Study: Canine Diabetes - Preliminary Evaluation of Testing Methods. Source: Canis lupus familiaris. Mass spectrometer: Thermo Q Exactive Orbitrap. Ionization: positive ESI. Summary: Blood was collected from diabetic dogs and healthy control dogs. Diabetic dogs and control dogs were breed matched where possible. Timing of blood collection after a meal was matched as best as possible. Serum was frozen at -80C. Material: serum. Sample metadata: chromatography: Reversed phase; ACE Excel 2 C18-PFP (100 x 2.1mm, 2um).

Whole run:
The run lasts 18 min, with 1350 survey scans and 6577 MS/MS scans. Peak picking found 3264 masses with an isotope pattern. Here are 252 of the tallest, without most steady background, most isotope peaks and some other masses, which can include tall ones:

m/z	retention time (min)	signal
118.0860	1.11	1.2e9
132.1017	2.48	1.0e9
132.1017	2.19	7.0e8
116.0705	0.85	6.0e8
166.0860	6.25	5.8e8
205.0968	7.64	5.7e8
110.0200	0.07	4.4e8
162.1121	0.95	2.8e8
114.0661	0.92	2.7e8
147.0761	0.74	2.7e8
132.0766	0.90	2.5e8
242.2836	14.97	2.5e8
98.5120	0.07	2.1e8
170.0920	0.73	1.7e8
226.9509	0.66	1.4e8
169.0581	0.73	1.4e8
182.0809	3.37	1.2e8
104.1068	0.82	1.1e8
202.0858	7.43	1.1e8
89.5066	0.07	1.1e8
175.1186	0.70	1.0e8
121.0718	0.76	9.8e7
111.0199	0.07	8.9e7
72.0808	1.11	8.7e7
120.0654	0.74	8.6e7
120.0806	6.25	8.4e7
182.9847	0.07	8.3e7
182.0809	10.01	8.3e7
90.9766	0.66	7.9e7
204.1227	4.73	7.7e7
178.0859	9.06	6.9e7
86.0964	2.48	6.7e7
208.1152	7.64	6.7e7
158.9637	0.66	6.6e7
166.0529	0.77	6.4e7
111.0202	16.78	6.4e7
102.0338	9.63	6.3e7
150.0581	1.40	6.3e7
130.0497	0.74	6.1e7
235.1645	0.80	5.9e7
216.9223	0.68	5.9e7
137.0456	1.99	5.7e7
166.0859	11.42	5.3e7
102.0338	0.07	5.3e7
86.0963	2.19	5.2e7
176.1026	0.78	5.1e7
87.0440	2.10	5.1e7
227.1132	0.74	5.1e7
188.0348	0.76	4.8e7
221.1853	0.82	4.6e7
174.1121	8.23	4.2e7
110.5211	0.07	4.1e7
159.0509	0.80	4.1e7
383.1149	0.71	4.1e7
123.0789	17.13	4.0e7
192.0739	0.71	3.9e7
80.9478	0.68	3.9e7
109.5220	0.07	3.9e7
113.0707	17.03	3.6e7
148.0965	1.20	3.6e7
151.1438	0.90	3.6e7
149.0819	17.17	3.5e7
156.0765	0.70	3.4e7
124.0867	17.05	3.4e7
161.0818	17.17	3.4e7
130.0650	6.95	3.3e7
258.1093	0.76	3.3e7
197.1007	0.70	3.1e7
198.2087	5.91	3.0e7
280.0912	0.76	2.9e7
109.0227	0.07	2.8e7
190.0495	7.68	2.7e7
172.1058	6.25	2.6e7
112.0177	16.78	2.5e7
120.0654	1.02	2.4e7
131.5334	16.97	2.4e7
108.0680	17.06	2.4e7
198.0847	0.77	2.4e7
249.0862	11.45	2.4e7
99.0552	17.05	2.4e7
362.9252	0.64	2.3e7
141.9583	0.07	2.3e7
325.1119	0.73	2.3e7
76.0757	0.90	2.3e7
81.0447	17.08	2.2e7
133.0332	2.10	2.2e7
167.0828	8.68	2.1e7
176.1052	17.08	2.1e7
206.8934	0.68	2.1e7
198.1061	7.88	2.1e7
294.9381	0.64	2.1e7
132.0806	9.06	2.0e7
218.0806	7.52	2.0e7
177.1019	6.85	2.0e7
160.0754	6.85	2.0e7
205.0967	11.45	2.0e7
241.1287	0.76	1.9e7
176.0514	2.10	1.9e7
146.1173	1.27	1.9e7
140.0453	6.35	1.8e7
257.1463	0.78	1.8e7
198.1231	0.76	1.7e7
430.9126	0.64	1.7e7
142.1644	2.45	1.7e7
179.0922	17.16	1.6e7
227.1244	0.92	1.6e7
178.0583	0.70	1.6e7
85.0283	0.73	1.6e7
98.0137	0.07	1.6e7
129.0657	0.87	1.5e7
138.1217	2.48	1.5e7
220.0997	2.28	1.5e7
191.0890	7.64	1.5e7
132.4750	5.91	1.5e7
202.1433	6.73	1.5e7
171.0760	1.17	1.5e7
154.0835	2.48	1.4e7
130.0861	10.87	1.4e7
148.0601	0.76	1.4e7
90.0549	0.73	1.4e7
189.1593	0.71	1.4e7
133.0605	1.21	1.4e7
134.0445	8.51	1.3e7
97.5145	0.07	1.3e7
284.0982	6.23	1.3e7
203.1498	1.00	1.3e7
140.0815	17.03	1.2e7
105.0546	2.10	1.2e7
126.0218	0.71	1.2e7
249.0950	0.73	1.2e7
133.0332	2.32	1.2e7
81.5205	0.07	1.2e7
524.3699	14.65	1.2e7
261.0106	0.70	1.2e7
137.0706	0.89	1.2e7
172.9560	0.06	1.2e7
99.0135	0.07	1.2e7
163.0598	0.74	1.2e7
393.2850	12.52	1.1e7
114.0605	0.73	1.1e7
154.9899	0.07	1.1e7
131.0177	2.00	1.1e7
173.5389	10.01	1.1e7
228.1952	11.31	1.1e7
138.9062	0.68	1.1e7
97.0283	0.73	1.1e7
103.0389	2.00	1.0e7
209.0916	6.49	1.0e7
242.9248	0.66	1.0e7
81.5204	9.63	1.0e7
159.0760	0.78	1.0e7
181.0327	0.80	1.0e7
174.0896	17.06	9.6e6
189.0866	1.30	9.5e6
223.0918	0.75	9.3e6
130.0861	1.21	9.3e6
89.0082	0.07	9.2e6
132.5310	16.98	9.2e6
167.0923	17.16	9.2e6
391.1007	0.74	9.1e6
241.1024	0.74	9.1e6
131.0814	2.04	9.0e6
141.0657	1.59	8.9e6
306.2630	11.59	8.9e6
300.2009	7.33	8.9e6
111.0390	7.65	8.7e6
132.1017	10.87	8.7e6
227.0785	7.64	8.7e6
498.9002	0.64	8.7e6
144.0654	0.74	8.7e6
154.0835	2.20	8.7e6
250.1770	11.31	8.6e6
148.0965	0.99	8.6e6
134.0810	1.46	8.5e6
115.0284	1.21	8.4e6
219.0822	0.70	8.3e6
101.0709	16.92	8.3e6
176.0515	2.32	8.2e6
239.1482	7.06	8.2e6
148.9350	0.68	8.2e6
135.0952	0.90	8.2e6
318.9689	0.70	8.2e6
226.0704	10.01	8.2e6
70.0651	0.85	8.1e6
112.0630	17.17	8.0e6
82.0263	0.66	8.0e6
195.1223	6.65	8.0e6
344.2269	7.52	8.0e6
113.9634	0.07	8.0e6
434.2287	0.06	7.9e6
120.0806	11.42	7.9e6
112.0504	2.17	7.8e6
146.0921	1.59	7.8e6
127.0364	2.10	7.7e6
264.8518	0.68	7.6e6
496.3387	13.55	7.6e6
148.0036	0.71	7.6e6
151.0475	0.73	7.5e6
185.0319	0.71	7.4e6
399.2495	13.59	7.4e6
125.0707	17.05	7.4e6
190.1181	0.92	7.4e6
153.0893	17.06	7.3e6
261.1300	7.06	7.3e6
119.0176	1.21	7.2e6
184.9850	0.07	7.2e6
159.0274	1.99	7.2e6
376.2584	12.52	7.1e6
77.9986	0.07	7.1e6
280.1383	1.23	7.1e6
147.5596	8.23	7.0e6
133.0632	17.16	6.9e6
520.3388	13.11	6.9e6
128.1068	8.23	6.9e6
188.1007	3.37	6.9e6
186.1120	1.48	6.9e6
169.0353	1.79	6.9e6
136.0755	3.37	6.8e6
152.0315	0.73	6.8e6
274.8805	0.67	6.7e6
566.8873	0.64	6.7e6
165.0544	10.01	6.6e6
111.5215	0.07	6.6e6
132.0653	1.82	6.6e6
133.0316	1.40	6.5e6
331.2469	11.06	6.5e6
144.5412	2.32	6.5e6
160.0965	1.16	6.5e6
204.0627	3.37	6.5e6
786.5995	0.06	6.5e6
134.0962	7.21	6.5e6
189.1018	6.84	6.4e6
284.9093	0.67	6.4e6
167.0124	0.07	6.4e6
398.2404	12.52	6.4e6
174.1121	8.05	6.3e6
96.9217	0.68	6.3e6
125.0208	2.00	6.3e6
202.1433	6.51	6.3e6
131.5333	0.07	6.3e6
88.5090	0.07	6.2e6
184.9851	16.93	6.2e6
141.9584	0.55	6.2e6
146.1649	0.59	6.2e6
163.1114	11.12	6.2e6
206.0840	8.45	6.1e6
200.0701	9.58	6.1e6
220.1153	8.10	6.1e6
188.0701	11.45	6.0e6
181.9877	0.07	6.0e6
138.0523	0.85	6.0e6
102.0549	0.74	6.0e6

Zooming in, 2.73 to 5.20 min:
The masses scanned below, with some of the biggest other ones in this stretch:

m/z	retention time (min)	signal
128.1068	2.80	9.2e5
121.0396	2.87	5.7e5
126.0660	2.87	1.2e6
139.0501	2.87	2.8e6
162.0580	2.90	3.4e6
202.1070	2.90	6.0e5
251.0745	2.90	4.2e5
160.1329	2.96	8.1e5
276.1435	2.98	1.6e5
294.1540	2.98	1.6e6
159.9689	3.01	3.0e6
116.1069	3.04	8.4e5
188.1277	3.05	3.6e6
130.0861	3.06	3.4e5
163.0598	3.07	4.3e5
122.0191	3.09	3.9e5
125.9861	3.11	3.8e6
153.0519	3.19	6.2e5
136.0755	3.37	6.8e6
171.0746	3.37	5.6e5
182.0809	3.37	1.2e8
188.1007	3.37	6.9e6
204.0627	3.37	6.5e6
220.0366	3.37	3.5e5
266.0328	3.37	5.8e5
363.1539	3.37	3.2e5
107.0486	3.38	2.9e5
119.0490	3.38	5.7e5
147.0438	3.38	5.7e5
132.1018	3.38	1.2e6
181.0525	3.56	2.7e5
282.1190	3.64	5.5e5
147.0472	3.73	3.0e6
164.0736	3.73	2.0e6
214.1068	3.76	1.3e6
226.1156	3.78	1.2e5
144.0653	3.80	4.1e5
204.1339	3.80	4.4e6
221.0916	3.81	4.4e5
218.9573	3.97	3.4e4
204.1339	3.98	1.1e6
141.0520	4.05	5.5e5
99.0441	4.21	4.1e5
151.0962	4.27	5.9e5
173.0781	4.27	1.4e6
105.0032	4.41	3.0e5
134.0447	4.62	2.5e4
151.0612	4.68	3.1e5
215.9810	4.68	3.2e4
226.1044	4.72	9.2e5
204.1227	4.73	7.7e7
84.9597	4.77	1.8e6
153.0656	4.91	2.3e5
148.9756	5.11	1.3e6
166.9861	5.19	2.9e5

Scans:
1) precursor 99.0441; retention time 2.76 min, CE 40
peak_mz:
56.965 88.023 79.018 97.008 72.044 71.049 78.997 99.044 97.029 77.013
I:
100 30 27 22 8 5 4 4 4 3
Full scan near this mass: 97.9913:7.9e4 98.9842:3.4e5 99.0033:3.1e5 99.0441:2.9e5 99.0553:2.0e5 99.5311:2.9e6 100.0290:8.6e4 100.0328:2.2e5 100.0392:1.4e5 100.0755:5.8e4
Tentative composition C5H7O2+. This ion alone may not settle the call. Some main peaks are unassigned, so the spectrum may be mixed. The spectrum may be mixed.

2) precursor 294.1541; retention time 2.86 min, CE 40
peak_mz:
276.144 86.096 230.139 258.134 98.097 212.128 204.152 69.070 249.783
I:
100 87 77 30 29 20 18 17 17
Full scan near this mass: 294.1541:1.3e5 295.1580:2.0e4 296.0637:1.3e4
Likely formula C12H23NO7 ([M+H]+, ion C12H24NO7+).
Assigned peaks:
  276.144 C12H22NO6+ (loss of H2O)
  258.134 C12H20NO5+ (loss of 2 H2O)
  230.139 C11H20NO4+ (loss of CH2O2 + H2O)
  212.128 C11H18NO3+
  98.097 C6H12N+
  86.096 C5H12N+
  69.070 C5H9+

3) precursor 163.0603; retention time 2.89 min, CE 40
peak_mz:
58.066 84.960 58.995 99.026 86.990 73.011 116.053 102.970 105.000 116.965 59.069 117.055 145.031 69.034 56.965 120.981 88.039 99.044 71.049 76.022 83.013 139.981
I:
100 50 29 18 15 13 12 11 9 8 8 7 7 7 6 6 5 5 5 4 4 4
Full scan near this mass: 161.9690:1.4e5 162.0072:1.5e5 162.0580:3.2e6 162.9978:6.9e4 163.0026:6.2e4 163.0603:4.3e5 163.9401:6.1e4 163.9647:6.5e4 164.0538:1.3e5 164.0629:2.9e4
Tentative composition C6H11O5+. This scan alone may not settle the call. Some main peaks are unassigned, so the spectrum may be mixed.

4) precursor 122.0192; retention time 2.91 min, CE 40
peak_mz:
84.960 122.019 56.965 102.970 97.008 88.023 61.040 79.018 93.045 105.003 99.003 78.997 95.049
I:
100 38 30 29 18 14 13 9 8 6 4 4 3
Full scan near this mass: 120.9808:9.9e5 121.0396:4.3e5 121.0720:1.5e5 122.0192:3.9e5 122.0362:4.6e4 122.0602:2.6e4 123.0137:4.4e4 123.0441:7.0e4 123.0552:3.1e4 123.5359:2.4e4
No annotation.

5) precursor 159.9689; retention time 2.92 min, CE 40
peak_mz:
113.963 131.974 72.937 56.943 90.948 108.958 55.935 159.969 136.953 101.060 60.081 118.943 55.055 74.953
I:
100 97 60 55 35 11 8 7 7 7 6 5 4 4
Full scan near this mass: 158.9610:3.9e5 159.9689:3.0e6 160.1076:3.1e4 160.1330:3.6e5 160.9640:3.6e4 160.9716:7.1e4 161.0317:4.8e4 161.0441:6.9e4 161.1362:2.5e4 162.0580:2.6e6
Reads as inorganic or metal-containing ion.

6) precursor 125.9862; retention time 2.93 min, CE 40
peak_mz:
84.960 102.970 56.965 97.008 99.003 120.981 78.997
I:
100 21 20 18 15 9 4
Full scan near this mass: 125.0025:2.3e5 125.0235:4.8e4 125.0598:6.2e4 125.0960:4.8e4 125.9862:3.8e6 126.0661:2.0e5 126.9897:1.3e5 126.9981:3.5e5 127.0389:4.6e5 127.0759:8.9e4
Reads as inorganic or metal-containing ion.

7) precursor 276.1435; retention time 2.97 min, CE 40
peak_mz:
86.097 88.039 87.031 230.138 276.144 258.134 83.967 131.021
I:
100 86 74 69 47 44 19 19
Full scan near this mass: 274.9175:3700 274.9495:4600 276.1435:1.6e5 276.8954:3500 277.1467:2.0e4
Appears at about the same time as scan 2, and the two masses fit one molecule, C12H23NO7, as [M+H]+ there and [M+H-H2O]+ here. So this ion is probably C12H22NO6+.
Assigned peaks:
  276.144 C12H22NO6+ (precursor)
  258.134 C12H20NO5+ (loss of H2O)
  230.138 C11H20NO4+ (loss of CH2O2)
  88.039 C3H6NO2+
  86.097 C5H12N+

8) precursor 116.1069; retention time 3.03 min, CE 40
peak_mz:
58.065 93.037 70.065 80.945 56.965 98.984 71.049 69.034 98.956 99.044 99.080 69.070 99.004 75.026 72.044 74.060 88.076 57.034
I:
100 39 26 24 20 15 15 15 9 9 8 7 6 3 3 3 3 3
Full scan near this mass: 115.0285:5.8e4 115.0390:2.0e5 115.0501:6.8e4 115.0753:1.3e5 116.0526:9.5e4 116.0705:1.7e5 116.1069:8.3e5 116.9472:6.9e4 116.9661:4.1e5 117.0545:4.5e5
Composition C6H14NO+; not identified further.
Assigned peaks:
  99.080 C6H11O+ (loss of NH3)
  71.049 C4H7O+ (loss of C2H7N)
  70.065 C4H8N+ (loss of C2H6O)
  69.070 C5H9+ (loss of CH5NO)
  58.065 C3H8N+ (loss of C3H6O)

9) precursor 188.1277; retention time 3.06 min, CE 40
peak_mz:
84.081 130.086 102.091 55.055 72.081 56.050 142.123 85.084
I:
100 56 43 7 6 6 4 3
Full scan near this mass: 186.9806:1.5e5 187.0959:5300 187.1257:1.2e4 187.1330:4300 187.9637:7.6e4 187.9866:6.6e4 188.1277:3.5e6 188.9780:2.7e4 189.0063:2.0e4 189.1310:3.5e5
Likely formula C9H17NO3 ([M+H]+, ion C9H18NO3+). Likely class: Carboxylic acids and derivatives.
Possible structures for C9H17NO3 [M+H]+ (probability):
  0.20 CCC(NC(C)CC(C)=O)C(=O)O (in silico)
  0.12 CC(=O)CC(C)NC(C)(C)C(=O)O
  0.03 3-methyl-2-(3-oxobutylamino)butanoic acid, CC(=O)CCNC(C(=O)O)C(C)C
  0.65 other
Assigned peaks:
  130.086 C6H12NO2+ (loss of C3H6O)
  102.091 C5H12NO+ (loss of C4H6O2)
  84.081 C5H10N+
  72.081 C4H10N+
  56.050 C3H6N+
  55.055 C4H7+

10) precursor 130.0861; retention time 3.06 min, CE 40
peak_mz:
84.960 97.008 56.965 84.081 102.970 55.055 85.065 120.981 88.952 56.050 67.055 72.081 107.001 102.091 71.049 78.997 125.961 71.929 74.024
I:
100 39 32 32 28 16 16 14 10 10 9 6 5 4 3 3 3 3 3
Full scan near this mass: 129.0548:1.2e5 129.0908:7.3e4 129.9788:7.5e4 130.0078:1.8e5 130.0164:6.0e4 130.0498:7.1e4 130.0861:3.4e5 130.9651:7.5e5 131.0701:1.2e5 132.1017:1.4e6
Composition C6H12NO2+; not identified further. Possibly formed in the source. Some main peaks are unassigned, so the spectrum may be mixed. The spectrum may be mixed.

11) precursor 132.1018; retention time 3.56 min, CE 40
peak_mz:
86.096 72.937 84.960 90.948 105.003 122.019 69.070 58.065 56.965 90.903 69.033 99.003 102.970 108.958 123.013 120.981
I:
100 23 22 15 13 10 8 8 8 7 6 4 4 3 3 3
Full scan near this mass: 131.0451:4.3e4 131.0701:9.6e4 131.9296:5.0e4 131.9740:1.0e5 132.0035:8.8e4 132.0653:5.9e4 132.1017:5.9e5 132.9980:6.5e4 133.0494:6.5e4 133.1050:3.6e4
Composition C6H14NO2+; not identified further.
Possible structures for C6H13NO2 [M+H]+ (probability):
  0.09 Leucine, CC(C)CC(N)C(=O)O
  0.04 Isoleucine, CCC(C)C(N)C(=O)O
  0.87 other
Assigned peaks:
  86.096 C5H12N+ (loss of CH2O2)
  69.070 C5H9+ (loss of CH5NO2)
  69.033 C4H5O+
  58.065 C3H8N+ (loss of C3H6O2)

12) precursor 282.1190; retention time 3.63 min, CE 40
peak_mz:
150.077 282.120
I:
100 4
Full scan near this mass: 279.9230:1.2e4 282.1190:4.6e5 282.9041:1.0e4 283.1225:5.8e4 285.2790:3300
Composition C11H16N5O4+; not identified further.
Assigned peaks:
  282.120 C11H16N5O4+ (precursor)
  150.077 C6H8N5+

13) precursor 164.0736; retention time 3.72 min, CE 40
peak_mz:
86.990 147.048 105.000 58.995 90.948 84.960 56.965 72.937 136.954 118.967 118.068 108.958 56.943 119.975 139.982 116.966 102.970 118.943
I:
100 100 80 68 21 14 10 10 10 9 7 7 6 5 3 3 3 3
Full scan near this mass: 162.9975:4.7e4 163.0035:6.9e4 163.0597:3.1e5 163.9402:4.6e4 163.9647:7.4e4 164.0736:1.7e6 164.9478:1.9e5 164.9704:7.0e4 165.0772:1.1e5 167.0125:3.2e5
Composition C6H14NO2S+; not identified further. Likely class: Carboxylic acids and derivatives.
Assigned peaks:
  147.048 C6H11O2S+ (loss of NH3)
  118.068 C5H12NS+ (loss of CH2O2)
  105.000 C3H5O2S+ (loss of C3H9N)
  86.990 C3H3OS+
  58.995 C2H3S+

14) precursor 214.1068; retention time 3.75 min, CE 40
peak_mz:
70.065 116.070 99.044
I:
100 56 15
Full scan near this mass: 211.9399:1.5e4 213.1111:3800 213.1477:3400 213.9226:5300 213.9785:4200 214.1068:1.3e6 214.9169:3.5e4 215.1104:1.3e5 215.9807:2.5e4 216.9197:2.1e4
Composition C10H16NO4+; not identified further. Likely class: Carboxylic acids and derivatives.
Assigned peaks:
  116.070 C5H10NO2+ (loss of C5H6O2)
  99.044 C5H7O2+
  70.065 C4H8N+

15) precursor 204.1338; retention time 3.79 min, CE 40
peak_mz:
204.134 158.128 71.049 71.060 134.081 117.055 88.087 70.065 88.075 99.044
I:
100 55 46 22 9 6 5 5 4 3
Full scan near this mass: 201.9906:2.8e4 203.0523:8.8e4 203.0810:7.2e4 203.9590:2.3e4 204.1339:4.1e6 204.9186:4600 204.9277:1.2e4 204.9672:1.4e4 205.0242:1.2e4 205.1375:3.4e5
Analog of Symmetric dimethylarginine (CN=C(NC)NCCCC(N)C(=O)O); mass difference +0.9840, +O -HN. Ion C8H18N3O3+, neutral C8H17N3O3. The link is tentative.
Assigned peaks:
  204.134 C8H18N3O3+ (precursor)
  158.128 C7H16N3O+ (loss of CH2O2)
  134.081 C5H12NO3+ (loss of C3H6N2)
  117.055 C5H9O3+ (loss of C3H9N3)
  88.087 C3H10N3+
  88.075 C4H10NO+
  71.060 C3H7N2+
  71.049 C4H7O+
  70.065 C4H8N+

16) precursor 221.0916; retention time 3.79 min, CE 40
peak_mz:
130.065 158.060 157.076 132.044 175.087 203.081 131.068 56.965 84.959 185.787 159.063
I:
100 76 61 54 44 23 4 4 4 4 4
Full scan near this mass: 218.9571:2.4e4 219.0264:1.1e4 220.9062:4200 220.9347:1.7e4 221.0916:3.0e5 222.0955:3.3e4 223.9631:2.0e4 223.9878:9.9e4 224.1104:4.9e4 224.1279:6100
Likely formula C11H12N2O3 ([M+H]+, ion C11H13N2O3+). Likely class: Indoles and derivatives.
Possible structures for C11H12N2O3 [M+H]+ (probability):
  0.39 Oxindolylalanine, NC(CC1C(=O)Nc2ccccc21)C(=O)O
  0.05 2-amino-3-(3-hydroxyindol-3-yl)propanoic acid, NC(CC1(O)C=Nc2ccccc21)C(=O)O
  0.04 2-(3-amino-2-oxo-3,4-dihydro-1H-quinolin-4-yl)acetic acid, NC1C(=O)Nc2ccccc2C1CC(=O)O
  0.03 NC1CC2(O)C(O)c3ccccc3N2C1=O (in silico)
  0.49 other
Assigned peaks:
  203.081 C11H11N2O2+ (loss of H2O)
  175.087 C10H11N2O+ (loss of CH2O2)
  158.060 C10H8NO+ (loss of CH5NO2)
  157.076 C10H9N2+ (loss of CH2O2 + H2O)
  132.044 C8H6NO+ (loss of C3H7NO2)
  130.065 C9H8N+ (loss of C2H5NO3)

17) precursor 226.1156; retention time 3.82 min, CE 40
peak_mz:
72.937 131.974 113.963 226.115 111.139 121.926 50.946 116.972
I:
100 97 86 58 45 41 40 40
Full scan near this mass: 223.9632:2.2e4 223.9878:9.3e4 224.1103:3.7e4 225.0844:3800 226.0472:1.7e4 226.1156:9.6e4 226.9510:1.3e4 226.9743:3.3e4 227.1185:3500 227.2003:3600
Composition C8H17N3NaO3+; not identified further. This ion alone may not settle the call. Some main peaks are unassigned, so the spectrum may be mixed.

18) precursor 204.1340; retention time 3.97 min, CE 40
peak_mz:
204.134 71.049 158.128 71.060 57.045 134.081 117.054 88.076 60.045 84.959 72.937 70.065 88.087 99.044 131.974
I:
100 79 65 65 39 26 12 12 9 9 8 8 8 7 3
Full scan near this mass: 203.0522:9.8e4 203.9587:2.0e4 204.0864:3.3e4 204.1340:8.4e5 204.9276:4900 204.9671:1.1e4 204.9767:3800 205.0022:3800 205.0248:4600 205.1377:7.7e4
Likely formula C8H17N3O3 ([M+H]+, ion C8H18N3O3+).
Possible structures for C8H17N3O3 [M+H]+ (probability):
  0.19 CN=C(NC)NCCCC(O)C(=O)O (in silico)
  0.81 other
Assigned peaks:
  204.134 C8H18N3O3+ (precursor)
  158.128 C7H16N3O+ (loss of CH2O2)
  134.081 C5H12NO3+ (loss of C3H6N2)
  117.054 C5H9O3+ (loss of C3H9N3)
  99.044 C5H7O2+
  88.087 C3H10N3+
  88.076 C4H10NO+
  71.060 C3H7N2+
  71.049 C4H7O+
  70.065 C4H8N+
  60.045 C2H6NO+
  57.045 C2H5N2+

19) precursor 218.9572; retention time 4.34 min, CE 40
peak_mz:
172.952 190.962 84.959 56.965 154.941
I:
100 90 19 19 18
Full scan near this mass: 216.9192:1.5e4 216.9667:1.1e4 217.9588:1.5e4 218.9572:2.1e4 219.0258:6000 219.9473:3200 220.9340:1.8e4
Reads as inorganic or metal-containing ion.

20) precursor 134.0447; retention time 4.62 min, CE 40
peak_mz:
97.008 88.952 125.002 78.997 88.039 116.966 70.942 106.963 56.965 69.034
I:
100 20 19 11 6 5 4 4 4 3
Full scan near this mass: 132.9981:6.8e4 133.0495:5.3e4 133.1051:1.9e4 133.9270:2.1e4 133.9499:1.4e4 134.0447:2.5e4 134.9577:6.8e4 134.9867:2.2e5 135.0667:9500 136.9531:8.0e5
Tentative composition C4H8NO4+. Some main peaks are unassigned, so the spectrum may be mixed. The spectrum may be mixed.

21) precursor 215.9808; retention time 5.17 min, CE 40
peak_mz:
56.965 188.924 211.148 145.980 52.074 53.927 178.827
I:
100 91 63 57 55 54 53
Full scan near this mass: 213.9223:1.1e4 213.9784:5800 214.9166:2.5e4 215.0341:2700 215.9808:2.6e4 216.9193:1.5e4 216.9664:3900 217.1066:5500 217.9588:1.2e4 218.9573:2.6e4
Reads as inorganic or metal-containing ion.

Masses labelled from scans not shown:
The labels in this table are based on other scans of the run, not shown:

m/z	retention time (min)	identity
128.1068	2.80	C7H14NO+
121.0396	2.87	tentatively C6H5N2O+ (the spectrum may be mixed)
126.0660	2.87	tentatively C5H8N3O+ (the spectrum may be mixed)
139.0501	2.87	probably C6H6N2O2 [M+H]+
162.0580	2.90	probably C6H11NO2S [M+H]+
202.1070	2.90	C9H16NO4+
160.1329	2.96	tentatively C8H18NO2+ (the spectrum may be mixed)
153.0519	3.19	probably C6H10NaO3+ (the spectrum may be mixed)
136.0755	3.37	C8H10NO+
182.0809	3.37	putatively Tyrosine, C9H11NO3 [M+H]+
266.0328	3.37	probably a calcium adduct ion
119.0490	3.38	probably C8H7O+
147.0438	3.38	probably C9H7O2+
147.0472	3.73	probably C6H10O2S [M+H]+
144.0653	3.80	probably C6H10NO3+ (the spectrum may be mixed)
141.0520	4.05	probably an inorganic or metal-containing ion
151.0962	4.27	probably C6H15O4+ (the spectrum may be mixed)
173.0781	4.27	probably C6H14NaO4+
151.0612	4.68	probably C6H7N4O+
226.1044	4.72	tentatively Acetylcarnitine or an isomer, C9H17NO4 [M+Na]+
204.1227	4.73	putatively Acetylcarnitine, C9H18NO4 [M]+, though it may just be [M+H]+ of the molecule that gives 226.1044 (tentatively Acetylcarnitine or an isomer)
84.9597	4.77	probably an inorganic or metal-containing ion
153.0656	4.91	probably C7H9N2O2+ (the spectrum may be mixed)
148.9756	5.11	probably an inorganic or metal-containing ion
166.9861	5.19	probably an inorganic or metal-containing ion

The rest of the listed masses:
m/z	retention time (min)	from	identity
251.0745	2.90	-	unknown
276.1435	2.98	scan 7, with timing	probably [M+H-H2O]+ of the molecule that gives 294.1540 (C12H23NO7)
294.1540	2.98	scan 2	probably C12H23NO7 [M+H]+
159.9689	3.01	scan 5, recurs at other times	probably an inorganic or metal-containing ion (perhaps background, or a peak's tail)
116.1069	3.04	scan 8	C6H14NO+
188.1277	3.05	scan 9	probably C9H17NO3 [M+H]+
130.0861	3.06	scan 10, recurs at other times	probably C6H12NO2+ (the spectrum may be mixed) (perhaps background, or a peak's tail)
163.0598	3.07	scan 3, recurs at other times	tentatively C6H11O5+ (the spectrum may be mixed) (perhaps background, or a peak's tail)
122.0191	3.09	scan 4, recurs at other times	unknown (perhaps background, or a peak's tail)
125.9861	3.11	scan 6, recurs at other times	probably an inorganic or metal-containing ion (perhaps background, or a peak's tail)
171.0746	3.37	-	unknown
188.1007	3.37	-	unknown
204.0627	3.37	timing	probably [M+Na]+ of the molecule that gives 182.0809 (putatively Tyrosine)
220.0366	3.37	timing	probably [M+K]+ of the molecule that gives 182.0809 (putatively Tyrosine)
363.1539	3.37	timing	probably [2M+H]+ of the molecule that gives 182.0809 (putatively Tyrosine)
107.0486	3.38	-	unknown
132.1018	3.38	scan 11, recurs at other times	C6H14NO2+ (perhaps background, or a peak's tail)
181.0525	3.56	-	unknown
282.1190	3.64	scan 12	C11H16N5O4+
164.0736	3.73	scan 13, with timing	probably [M+NH4]+ of the molecule that gives 147.0472 (C6H10O2S)
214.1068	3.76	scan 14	C10H16NO4+
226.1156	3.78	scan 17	probably C8H17N3NaO3+ (the spectrum may be mixed)
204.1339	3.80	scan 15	C8H18N3O3+
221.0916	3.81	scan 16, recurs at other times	probably C11H12N2O3 [M+H]+ (perhaps background, or a peak's tail)
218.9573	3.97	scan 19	probably an inorganic or metal-containing ion
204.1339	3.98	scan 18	probably C8H17N3O3 [M+H]+
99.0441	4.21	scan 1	tentatively C5H7O2+ (the spectrum may be mixed)
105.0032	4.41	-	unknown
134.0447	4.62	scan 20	tentatively C4H8NO4+ (the spectrum may be mixed)
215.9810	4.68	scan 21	probably an inorganic or metal-containing ion

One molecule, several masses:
- At 2.98 min, 2 masses probably come from one molecule, C12H23NO7: 294.1540 [M+H]+ and 276.1435 [M+H-H2O]+.
- At 3.37 min, 4 masses probably come from one molecule, putatively Tyrosine (C9H11NO3): 182.0809 [M+H]+, 204.0627 [M+Na]+, 220.0366 [M+K]+ and 363.1539 [2M+H]+.
- At 3.73 min, 2 masses probably come from one molecule, C6H10O2S: 147.0472 [M+H]+ and 164.0736 [M+NH4]+.